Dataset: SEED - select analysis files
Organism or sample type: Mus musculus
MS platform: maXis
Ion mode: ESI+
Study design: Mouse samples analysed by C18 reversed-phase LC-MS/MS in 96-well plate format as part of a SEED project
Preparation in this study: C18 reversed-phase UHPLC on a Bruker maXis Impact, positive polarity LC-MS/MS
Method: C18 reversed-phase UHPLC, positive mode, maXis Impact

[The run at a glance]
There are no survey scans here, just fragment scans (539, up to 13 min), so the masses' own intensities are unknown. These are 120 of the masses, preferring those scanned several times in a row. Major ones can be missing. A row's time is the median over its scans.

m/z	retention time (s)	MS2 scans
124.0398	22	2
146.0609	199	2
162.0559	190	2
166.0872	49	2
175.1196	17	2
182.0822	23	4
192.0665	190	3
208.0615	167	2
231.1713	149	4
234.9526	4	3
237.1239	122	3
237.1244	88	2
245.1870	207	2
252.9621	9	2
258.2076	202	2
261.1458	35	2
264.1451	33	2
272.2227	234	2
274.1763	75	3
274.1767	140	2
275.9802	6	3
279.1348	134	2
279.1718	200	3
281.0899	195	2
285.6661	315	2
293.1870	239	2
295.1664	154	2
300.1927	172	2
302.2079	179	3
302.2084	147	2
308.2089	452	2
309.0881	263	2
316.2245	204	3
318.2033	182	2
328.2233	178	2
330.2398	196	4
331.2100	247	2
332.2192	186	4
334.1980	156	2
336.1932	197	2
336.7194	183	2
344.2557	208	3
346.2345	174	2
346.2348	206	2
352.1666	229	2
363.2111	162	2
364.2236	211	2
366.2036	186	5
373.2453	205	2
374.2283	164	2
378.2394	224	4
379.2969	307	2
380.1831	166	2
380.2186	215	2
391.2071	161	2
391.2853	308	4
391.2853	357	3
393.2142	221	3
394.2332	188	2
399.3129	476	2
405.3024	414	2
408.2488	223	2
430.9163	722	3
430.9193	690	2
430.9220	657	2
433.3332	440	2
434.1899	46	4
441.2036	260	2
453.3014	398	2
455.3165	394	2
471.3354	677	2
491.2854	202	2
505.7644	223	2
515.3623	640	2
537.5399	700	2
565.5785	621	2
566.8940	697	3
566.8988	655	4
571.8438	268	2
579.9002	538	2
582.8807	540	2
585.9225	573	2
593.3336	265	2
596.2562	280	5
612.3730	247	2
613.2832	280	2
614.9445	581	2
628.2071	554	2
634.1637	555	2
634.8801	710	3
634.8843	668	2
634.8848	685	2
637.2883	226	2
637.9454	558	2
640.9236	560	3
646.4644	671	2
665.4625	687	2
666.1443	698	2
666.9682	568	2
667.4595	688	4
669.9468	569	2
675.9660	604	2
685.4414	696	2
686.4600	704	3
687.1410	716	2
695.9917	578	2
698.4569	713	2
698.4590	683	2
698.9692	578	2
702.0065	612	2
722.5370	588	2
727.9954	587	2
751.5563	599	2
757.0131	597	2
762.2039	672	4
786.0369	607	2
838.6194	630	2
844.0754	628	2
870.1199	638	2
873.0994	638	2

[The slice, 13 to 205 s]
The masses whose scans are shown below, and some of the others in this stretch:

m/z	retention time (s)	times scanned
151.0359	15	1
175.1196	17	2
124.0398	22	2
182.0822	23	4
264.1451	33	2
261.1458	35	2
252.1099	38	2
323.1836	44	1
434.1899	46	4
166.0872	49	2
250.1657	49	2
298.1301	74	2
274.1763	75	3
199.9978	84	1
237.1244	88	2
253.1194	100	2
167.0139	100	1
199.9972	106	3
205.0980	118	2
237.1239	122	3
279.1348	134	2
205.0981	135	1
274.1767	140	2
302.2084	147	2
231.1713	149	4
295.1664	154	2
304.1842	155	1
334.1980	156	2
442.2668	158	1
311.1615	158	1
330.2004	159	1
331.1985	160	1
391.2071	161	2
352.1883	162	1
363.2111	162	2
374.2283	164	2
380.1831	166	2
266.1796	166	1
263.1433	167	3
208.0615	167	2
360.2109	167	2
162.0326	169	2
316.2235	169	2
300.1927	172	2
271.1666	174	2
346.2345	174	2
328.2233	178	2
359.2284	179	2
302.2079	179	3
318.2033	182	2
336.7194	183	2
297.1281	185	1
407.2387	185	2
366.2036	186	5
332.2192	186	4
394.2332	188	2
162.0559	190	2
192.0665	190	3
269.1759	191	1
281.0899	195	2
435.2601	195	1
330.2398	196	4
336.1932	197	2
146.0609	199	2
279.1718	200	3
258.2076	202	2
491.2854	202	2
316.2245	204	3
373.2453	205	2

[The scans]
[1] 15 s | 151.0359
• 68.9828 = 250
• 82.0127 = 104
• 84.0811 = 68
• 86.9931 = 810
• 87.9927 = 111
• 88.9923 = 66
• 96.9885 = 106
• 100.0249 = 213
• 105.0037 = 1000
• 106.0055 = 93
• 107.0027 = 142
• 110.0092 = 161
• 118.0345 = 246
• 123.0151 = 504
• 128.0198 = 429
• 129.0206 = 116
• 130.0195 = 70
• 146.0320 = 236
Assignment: No annotation.

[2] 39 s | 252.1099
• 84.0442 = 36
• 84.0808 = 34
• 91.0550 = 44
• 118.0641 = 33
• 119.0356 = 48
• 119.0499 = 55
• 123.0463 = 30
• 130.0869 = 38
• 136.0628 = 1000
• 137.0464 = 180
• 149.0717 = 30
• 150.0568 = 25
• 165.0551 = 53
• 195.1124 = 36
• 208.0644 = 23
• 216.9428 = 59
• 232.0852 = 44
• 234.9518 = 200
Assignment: [M+H]+ of C10H13N5O3, probably Deoxyadenosine, Nc1ncnc2c1ncn2C1CC(O)C(CO)O1. Confidence 0.74.
Ranked candidates for C10H13N5O3 [M+H]+: Deoxyadenosine, Nc1ncnc2c1ncn2C1CC(O)C(CO)O1, p=74% | something else, p=26%
Peak assignments: 91.0550: C7H7+ | 119.0356: C5H3N4+ | 136.0628: C5H6N5+ protonated adenine | 137.0464: C5H5N4O+

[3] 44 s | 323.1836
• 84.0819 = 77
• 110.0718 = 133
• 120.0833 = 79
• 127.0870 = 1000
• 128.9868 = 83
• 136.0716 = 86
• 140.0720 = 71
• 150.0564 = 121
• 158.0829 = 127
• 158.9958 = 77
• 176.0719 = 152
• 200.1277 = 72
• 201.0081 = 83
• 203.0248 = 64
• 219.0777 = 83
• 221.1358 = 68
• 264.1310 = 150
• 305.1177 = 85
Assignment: Low-mass fragments fit 84.0819 C5H10N+.

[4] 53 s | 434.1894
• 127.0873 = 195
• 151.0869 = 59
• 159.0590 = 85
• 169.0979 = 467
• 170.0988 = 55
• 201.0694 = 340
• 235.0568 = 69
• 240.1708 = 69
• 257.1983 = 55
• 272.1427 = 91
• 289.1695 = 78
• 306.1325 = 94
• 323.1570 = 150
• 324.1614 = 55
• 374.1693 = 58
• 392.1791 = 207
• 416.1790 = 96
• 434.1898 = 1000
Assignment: C17H32N5O4S2+; most likely C17H31N5O4S2 as [M+H]+. No structure assigned. Confidence 0.84. Class: Carboxylic acids and derivatives.
Peak assignments: 127.0873: C6H11N2O+ | 151.0869: C8H11N2O+ | 159.0590: C6H11N2OS+ | 169.0979: C8H13N2O2+ | 235.0568: C8H15N2O2S2+ | 240.1708: C12H22N3O2+ | 257.1983: C12H25N4O2+ | 272.1427: C12H22N3O2S+ | 289.1695: C12H25N4O2S+ | 306.1325: C12H24N3O2S2+ | 374.1693: C15H28N5O2S2+ | 392.1791: C15H30N5O3S2+ | 416.1790: C17H30N5O3S2+ | 434.1898: C17H32N5O4S2+ precursor

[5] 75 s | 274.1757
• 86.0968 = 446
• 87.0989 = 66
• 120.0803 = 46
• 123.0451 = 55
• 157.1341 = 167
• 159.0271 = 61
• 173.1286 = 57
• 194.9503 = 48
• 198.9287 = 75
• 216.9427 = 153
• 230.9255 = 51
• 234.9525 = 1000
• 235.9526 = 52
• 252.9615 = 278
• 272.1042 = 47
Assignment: Low-mass fragments fit 86.0968 C5H12N+.

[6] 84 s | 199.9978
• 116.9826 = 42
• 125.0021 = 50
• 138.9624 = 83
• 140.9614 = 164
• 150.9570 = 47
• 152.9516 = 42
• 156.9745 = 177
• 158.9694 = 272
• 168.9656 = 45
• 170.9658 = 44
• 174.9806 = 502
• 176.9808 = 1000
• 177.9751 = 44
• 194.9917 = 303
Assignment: Reads as inorganic or metal-containing ion. Confidence 0.80.

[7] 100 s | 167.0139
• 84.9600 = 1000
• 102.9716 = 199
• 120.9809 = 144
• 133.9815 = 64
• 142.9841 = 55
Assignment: Reads as inorganic or metal-containing ion. Confidence 0.80.

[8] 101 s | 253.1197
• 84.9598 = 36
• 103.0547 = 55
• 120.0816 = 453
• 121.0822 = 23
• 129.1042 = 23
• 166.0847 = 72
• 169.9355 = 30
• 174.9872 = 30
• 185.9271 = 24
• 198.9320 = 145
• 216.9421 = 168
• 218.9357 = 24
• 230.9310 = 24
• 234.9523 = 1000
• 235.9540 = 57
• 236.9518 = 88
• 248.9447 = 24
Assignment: Tentative composition C12H17N2O4+. Some main peaks are unassigned, so the spectrum may be mixed.

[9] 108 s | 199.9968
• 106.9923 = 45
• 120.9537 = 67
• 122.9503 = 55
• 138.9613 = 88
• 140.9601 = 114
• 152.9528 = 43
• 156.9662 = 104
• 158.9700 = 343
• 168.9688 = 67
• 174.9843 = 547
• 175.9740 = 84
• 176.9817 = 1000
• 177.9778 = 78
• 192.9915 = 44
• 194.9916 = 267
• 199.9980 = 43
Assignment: Reads as inorganic or metal-containing ion. Confidence 0.80.

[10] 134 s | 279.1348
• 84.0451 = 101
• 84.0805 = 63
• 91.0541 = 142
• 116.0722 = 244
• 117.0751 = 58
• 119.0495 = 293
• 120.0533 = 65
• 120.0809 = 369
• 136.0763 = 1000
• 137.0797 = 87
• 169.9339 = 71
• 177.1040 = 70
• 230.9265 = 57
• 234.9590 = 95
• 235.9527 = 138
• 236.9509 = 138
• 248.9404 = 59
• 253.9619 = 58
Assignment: [M+H]+ of C14H18N2O4; a weak lead is tyrosyl-proline, NC(Cc1ccc(O)cc1)C(=O)N1CCCC1C(=O)O or something close to it. Confidence 0.63. Class: Carboxylic acids and derivatives.
Peak assignments: 84.0451: C4H6NO+ | 84.0805: C5H10N+ | 91.0541: C7H7+ | 119.0495: C8H7O+ | 120.0809: C8H10N+ | 136.0763: C8H10NO+ | 177.1040: C10H13N2O+

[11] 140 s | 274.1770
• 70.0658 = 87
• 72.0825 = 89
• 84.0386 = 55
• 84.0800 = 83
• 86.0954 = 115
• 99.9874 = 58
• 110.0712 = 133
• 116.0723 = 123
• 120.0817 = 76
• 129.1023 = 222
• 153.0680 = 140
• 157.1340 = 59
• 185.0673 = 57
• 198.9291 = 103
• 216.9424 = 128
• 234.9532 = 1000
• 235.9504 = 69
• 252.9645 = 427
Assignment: Tentative composition C12H24N3O4+. This spectrum alone may not be enough to confirm it. Some main peaks are unassigned, so the spectrum may be mixed.

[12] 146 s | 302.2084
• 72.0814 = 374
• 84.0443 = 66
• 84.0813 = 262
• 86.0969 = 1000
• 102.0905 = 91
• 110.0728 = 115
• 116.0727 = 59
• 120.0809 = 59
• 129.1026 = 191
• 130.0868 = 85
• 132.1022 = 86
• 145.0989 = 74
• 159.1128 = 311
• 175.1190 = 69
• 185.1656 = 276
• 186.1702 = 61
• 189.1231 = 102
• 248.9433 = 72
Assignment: [M+H]+ of C14H27N3O4; a weak lead is Val-Ala-Ile, CCC(C)C(NC(=O)C(C)NC(=O)C(N)C(C)C)C(=O)O or something close to it. Confidence 0.50. Class: Polypeptides.
Peak assignments: 72.0814: C4H10N+ | 84.0443: C4H6NO+ | 84.0813: C5H10N+ | 86.0969: C5H12N+ | 120.0809: C8H10N+ | 129.1026: C6H13N2O+ | 130.0868: C6H12NO2+ | 132.1022: C6H14NO2+ | 159.1128: C7H15N2O2+ | 185.1656: C10H21N2O+ | 189.1231: C8H17N2O3+

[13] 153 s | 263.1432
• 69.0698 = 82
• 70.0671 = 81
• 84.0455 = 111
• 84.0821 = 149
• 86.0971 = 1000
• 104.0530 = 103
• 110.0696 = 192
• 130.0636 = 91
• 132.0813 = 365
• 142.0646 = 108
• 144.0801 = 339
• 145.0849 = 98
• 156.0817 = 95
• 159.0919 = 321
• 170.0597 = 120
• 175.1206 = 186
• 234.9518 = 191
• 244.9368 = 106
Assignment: [M+H]+ of C11H22N2O3S; a weak lead is H-Ile-Met-OH, CCC(C)C(N)C(=O)NC(CCSC)C(=O)O or something close to it. Confidence 0.53. Class: Carboxylic acids and derivatives.
Peak assignments: 69.0698: C5H9+ | 84.0455: C4H6NO+ | 84.0821: C5H10N+ | 86.0971: C5H12N+ | 104.0530: C4H10NS+ | 132.0813: C9H10N+ | 142.0646: C10H8N+ | 159.0919: C10H11N2+

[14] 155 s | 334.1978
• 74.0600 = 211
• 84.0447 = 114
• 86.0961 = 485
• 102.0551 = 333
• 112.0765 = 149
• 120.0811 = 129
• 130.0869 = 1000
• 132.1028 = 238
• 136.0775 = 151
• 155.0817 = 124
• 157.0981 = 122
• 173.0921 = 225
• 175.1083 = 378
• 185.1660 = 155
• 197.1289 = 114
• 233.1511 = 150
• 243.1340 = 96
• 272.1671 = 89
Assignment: Tentative composition C14H28N3O6+. This ion alone may not settle the call. Confidence 0.57.
Peak assignments: 74.0600: C3H8NO+ | 84.0447: C4H6NO+ | 86.0961: C5H12N+ | 102.0551: C4H8NO2+ | 112.0765: C6H10NO+ | 120.0811: C8H10N+ | 130.0869: C6H12NO2+ | 132.1028: C6H14NO2+ | 155.0817: C7H11N2O2+ | 157.0981: C7H13N2O2+ | 173.0921: C7H13N2O3+ | 175.1083: C7H15N2O3+ | 185.1660: C10H21N2O+ | 197.1289: C10H17N2O2+ | 233.1511: C10H21N2O4+ | 243.1340: C11H19N2O4+

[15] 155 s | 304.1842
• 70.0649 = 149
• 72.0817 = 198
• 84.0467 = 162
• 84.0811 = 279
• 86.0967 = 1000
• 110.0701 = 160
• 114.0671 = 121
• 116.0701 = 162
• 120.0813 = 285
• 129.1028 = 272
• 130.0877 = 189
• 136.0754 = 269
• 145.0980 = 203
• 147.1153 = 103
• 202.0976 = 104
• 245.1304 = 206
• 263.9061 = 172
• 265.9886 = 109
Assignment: Low-mass fragments fit 120.0813 C8H10N+, 116.0701 C5H10NO2+, 86.0967 C5H12N+, 84.0811 C5H10N+, 72.0817 C4H10N+, 70.0649 C4H8N+.

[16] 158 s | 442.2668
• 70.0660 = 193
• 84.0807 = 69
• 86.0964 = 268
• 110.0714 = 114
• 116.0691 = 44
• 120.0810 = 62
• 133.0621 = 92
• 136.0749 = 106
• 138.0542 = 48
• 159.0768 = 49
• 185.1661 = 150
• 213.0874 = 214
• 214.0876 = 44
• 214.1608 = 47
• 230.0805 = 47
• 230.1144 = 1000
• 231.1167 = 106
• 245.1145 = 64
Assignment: C20H36N5O6+; most likely C20H35N5O6 as [M+H]+. No structure assigned. Confidence 0.84.
Peak assignments: 70.0660: C4H8N+ | 84.0807: C5H10N+ | 86.0964: C5H12N+ | 110.0714: C5H8N3+ | 120.0810: C8H10N+ | 133.0621: C4H9N2O3+ | 136.0749: C6H8N4+• | 159.0768: C6H11N2O3+ | 185.1661: C10H21N2O+ | 213.0874: C9H13N2O4+ | 214.0876: C13H12NO2+ | 214.1608: C15H20N+ | 230.1144: C9H16N3O4+ | 245.1145: C10H17N2O5+

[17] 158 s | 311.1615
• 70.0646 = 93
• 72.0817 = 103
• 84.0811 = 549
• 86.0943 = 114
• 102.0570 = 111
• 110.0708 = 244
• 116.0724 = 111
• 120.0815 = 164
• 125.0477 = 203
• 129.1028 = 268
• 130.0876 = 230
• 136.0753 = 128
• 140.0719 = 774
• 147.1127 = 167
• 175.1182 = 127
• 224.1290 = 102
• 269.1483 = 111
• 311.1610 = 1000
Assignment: C15H23N2O5+; most likely C15H22N2O5 as [M+H]+. No structure assigned. Confidence 0.91. Class: Carboxylic acids and derivatives. This scan alone may not settle the call.
Peak assignments: 70.0646: C4H8N+ | 72.0817: C4H10N+ | 84.0811: C5H10N+ | 120.0815: C8H10N+ | 125.0477: C6H7NO2+• | 129.1028: C6H13N2O+ | 130.0876: C6H12NO2+ | 136.0753: C8H10NO+ | 140.0719: C7H10NO2+ | 147.1127: C6H15N2O2+ | 224.1290: C12H18NO3+ | 311.1610: C15H23N2O5+ precursor

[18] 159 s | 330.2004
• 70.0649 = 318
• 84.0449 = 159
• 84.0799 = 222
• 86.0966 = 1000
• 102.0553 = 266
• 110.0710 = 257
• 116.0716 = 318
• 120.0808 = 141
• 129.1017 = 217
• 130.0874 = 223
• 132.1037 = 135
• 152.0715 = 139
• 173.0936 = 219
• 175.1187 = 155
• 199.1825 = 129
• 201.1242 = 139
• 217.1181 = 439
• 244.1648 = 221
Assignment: Low-mass fragments fit 130.0874 C6H12NO2+, 120.0808 C8H10N+, 116.0716 C5H10NO2+, 110.0710 C5H8N3+, 102.0553 C4H8NO2+, 86.0966 C5H12N+, 84.0449 C4H6NO+, 70.0649 C4H8N+.

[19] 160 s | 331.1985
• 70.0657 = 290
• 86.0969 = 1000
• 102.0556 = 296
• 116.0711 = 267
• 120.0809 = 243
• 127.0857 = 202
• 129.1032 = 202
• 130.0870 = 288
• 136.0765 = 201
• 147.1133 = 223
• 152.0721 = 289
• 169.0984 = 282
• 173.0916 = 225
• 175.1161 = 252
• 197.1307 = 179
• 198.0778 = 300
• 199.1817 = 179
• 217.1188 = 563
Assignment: [M+H]+ of C14H26N4O5; a weak lead is Asn-Val-Val, CC(C)C(NC(=O)C(NC(=O)C(N)CC(N)=O)C(C)C)C(=O)O or something close to it. This scan alone may not settle the call. Confidence 0.51.
Peak assignments: 70.0657: C4H8N+ | 86.0969: C5H12N+ | 102.0556: C4H8NO2+ | 116.0711: C5H10NO2+ | 120.0809: C8H10N+ | 129.1032: C6H13N2O+ | 130.0870: C6H12NO2+ | 136.0765: C8H10NO+ | 147.1133: C6H15N2O2+ | 152.0721: C8H10NO2+ | 169.0984: C8H13N2O2+ | 173.0916: C7H13N2O3+ | 198.0778: C9H12NO4+ | 199.1817: C11H23N2O+ | 217.1188: C9H17N2O4+

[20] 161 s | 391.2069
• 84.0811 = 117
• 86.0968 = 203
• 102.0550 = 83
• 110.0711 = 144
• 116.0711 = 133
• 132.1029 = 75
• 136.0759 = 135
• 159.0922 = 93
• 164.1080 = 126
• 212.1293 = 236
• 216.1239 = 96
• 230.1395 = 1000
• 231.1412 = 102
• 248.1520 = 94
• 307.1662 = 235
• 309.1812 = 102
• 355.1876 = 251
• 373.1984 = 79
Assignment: Tentative composition C17H31N2O8+. This scan alone may not settle the call. Confidence 0.62.
Peak assignments: 84.0811: C5H10N+ | 86.0968: C5H12N+ | 102.0550: C4H8NO2+ | 116.0711: C5H10NO2+ | 132.1029: C6H14NO2+ | 136.0759: C8H10NO+ | 159.0922: C10H11N2+ | 164.1080: C10H14NO+ | 212.1293: C11H18NO3+ | 216.1239: C10H18NO4+ | 230.1395: C11H20NO4+ | 307.1662: C16H23N2O4+ | 309.1812: C16H25N2O4+ | 355.1876: C17H27N2O6+ | 373.1984: C17H29N2O7+

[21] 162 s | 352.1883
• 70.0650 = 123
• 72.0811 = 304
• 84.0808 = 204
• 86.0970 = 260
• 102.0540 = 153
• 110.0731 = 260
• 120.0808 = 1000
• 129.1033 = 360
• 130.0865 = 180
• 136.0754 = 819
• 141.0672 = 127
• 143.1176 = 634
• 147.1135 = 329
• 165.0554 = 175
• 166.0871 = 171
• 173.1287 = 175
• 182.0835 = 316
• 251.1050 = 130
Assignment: Tentative composition C17H26N3O5+. Confidence 0.69.
Ranked candidates for C17H25N3O5 [M+H]+: Gly-Leu-Tyr, CC(C)CC(NC(=O)CN)C(=O)NC(Cc1ccc(O)cc1)C(=O)O, p=15% | Val-Ala-Tyr, CC(NC(=O)C(N)C(C)C)C(=O)NC(Cc1ccc(O)cc1)C(=O)O, p=4% | something else, p=81%
Peak assignments: 70.0650: C4H8N+ | 72.0811: C4H10N+ | 84.0808: C5H10N+ | 86.0970: C5H12N+ | 120.0808: C8H10N+ | 129.1033: C6H13N2O+ | 130.0865: C6H12NO2+ | 136.0754: C8H10NO+ | 141.0672: C6H9N2O2+ | 143.1176: C7H15N2O+ | 147.1135: C6H15N2O2+ | 165.0554: C9H9O3+ | 166.0871: C9H12NO2+ | 173.1287: C8H17N2O2+ | 182.0835: C12H10N2+• | 251.1050: C12H15N2O4+

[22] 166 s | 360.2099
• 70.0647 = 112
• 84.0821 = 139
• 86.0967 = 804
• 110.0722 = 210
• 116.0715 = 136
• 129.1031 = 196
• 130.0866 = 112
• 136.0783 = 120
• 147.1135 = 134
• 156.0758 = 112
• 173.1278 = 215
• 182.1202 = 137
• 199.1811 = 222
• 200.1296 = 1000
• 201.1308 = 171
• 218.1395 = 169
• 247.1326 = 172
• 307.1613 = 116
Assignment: Low-mass fragments fit 129.1031 C6H13N2O+, 116.0715 C5H10NO2+, 86.0967 C5H12N+, 84.0821 C5H10N+, 70.0647 C4H8N+.

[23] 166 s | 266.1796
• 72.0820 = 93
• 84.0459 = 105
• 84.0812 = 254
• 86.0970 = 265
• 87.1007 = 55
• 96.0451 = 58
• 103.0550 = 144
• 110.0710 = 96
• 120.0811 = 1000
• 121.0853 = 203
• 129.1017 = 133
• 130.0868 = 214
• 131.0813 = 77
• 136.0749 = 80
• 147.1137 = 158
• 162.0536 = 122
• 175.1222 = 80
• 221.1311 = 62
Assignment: Candidate ion formulas, none certain: C12H28NO3S+, score 0.23. Low-mass fragments fit 86.0970 C5H12N+, 72.0820 C4H10N+.

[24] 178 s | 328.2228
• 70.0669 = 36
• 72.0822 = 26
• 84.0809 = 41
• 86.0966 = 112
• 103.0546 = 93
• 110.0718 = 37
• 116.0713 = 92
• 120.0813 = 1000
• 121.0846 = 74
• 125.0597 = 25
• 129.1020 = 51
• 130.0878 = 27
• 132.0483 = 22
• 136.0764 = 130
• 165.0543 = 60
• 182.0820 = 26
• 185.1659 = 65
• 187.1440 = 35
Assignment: C16H30N3O4+; most likely C16H29N3O4 as [M+H]+. No structure assigned. This scan alone may not settle the call. Confidence 0.70.
Ranked candidates for C16H29N3O4 [M+H]+: Leu-Val-Pro, CC(C)CC(N)C(=O)NC(C(=O)N1CCCC1C(=O)O)C(C)C, p=15% | Ile-Val-Pro, CCC(C)C(N)C(=O)NC(C(=O)N1CCCC1C(=O)O)C(C)C, p=7% | Val-Ile-Pro, CCC(C)C(NC(=O)C(N)C(C)C)C(=O)N1CCCC1C(=O)O, p=6% | Val-Leu-Pro, CC(C)CC(NC(=O)C(N)C(C)C)C(=O)N1CCCC1C(=O)O, p=5% | something else, p=67%
Peak assignments: 84.0809: C5H10N+ | 86.0966: C5H12N+ | 103.0546: C8H7+ | 116.0713: C5H10NO2+ | 120.0813: C8H10N+ | 129.1020: C6H13N2O+ | 136.0764: C8H10NO+ | 165.0543: C9H9O3+ | 185.1659: C10H21N2O+

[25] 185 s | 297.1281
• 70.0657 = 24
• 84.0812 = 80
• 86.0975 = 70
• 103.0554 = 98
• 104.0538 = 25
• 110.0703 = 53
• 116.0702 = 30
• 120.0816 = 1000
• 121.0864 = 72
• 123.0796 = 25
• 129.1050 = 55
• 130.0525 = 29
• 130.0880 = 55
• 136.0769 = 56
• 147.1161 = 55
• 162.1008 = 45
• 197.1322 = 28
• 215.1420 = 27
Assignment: [M+H]+ of C14H20N2O3S; a weak lead is H-Phe-Met-OH, CSCCC(NC(=O)C(N)Cc1ccccc1)C(=O)O or something close to it. Confidence 0.68. Class: Carboxylic acids and derivatives.
Peak assignments: 84.0812: C5H10N+ | 86.0975: C5H12N+ | 103.0554: C8H7+ | 120.0816: C8H10N+ | 136.0769: C8H10NO+

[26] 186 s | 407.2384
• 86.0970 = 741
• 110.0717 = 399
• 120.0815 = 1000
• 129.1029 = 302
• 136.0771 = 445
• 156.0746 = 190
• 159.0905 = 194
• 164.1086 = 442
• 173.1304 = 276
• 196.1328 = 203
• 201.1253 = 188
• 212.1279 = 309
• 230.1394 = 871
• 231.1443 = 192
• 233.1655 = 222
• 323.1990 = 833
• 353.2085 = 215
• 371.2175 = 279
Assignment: Candidate ion formulas, none certain: C18H35N2O8+, score 0.14. Neutral losses: 2 H2O to 371.2175. Low-mass fragments fit 164.1086 C10H14NO+, 136.0771 C8H10NO+, 120.0815 C8H10N+, 86.0970 C5H12N+.

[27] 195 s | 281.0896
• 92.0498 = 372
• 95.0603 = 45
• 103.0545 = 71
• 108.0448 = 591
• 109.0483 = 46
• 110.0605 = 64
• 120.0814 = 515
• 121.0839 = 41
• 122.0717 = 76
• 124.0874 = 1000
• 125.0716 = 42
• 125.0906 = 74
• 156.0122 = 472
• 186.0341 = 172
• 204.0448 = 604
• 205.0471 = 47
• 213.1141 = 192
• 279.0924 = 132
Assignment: Low-mass fragments fit 120.0814 C8H10N+, 103.0545 C8H7+, 92.0498 C6H6N+.

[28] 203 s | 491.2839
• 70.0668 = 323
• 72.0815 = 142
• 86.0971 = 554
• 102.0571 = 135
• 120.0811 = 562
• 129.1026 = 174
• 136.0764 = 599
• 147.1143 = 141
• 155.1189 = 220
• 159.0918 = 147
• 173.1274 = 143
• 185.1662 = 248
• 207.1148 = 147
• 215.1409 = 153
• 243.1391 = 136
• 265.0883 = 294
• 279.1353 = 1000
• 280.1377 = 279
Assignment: Low-mass fragments fit 159.0918 C10H11N2+, 155.1189 C8H15N2O+, 120.0811 C8H10N+, 86.0971 C5H12N+, 72.0815 C4H10N+.

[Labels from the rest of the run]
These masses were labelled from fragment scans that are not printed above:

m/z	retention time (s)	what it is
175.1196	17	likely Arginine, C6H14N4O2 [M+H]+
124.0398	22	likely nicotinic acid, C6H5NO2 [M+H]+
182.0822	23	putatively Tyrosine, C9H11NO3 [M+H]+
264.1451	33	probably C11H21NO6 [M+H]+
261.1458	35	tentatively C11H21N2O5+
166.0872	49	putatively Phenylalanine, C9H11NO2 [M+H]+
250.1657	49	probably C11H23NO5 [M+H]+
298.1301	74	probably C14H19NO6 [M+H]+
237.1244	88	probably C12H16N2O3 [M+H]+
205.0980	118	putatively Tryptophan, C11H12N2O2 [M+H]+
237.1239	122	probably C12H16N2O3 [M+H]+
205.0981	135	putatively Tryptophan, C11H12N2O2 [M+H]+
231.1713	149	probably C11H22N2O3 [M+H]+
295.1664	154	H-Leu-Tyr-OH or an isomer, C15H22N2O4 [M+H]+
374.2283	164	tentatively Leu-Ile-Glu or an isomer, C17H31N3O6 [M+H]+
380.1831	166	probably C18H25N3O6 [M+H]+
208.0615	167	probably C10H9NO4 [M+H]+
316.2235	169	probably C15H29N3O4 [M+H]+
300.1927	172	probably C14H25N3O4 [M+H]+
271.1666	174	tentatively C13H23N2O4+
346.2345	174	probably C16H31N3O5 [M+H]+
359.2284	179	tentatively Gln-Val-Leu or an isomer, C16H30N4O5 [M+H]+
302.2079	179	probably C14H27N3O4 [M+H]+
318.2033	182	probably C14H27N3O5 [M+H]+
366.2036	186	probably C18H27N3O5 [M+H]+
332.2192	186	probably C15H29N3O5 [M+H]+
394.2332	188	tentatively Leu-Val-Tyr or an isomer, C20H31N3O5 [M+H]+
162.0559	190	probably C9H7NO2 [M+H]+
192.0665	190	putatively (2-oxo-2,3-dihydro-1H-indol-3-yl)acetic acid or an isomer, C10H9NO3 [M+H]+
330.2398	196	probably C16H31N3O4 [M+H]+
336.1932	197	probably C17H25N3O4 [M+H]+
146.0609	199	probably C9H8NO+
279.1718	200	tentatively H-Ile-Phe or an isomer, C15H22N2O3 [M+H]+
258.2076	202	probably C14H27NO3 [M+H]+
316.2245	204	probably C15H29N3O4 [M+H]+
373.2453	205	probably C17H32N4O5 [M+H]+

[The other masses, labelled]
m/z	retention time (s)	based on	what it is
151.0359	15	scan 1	unassigned
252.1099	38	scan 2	likely Deoxyadenosine, C10H13N5O3 [M+H]+
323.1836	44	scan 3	unassigned
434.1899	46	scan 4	probably C17H31N5O4S2 [M+H]+
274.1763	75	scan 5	unassigned
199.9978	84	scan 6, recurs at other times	probably an inorganic or metal-containing ion (perhaps background, or a peak's tail)
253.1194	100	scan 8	tentatively C12H17N2O4+ (the spectrum may be mixed)
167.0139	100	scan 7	probably an inorganic or metal-containing ion
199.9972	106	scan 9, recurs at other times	probably an inorganic or metal-containing ion (perhaps background, or a peak's tail)
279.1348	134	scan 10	tentatively tyrosyl-proline or an isomer, C14H18N2O4 [M+H]+
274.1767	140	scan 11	tentatively C12H24N3O4+ (the spectrum may be mixed)
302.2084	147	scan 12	tentatively Val-Ala-Ile or an isomer, C14H27N3O4 [M+H]+
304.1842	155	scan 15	unassigned
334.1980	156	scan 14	tentatively C14H28N3O6+
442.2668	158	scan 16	probably C20H35N5O6 [M+H]+
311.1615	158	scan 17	probably C15H22N2O5 [M+H]+
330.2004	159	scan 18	unassigned
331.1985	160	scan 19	tentatively Asn-Val-Val or an isomer, C14H26N4O5 [M+H]+
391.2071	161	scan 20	tentatively C17H31N2O8+
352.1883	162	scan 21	tentatively C17H26N3O5+
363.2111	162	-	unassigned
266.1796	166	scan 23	unassigned
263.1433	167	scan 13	tentatively H-Ile-Met-OH or an isomer, C11H22N2O3S [M+H]+
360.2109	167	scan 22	unassigned
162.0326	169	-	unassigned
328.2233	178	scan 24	probably C16H29N3O4 [M+H]+
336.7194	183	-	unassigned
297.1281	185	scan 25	tentatively H-Phe-Met-OH or an isomer, C14H20N2O3S [M+H]+
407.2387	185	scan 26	unassigned
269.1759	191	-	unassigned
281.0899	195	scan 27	unassigned
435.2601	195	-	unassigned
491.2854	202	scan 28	unassigned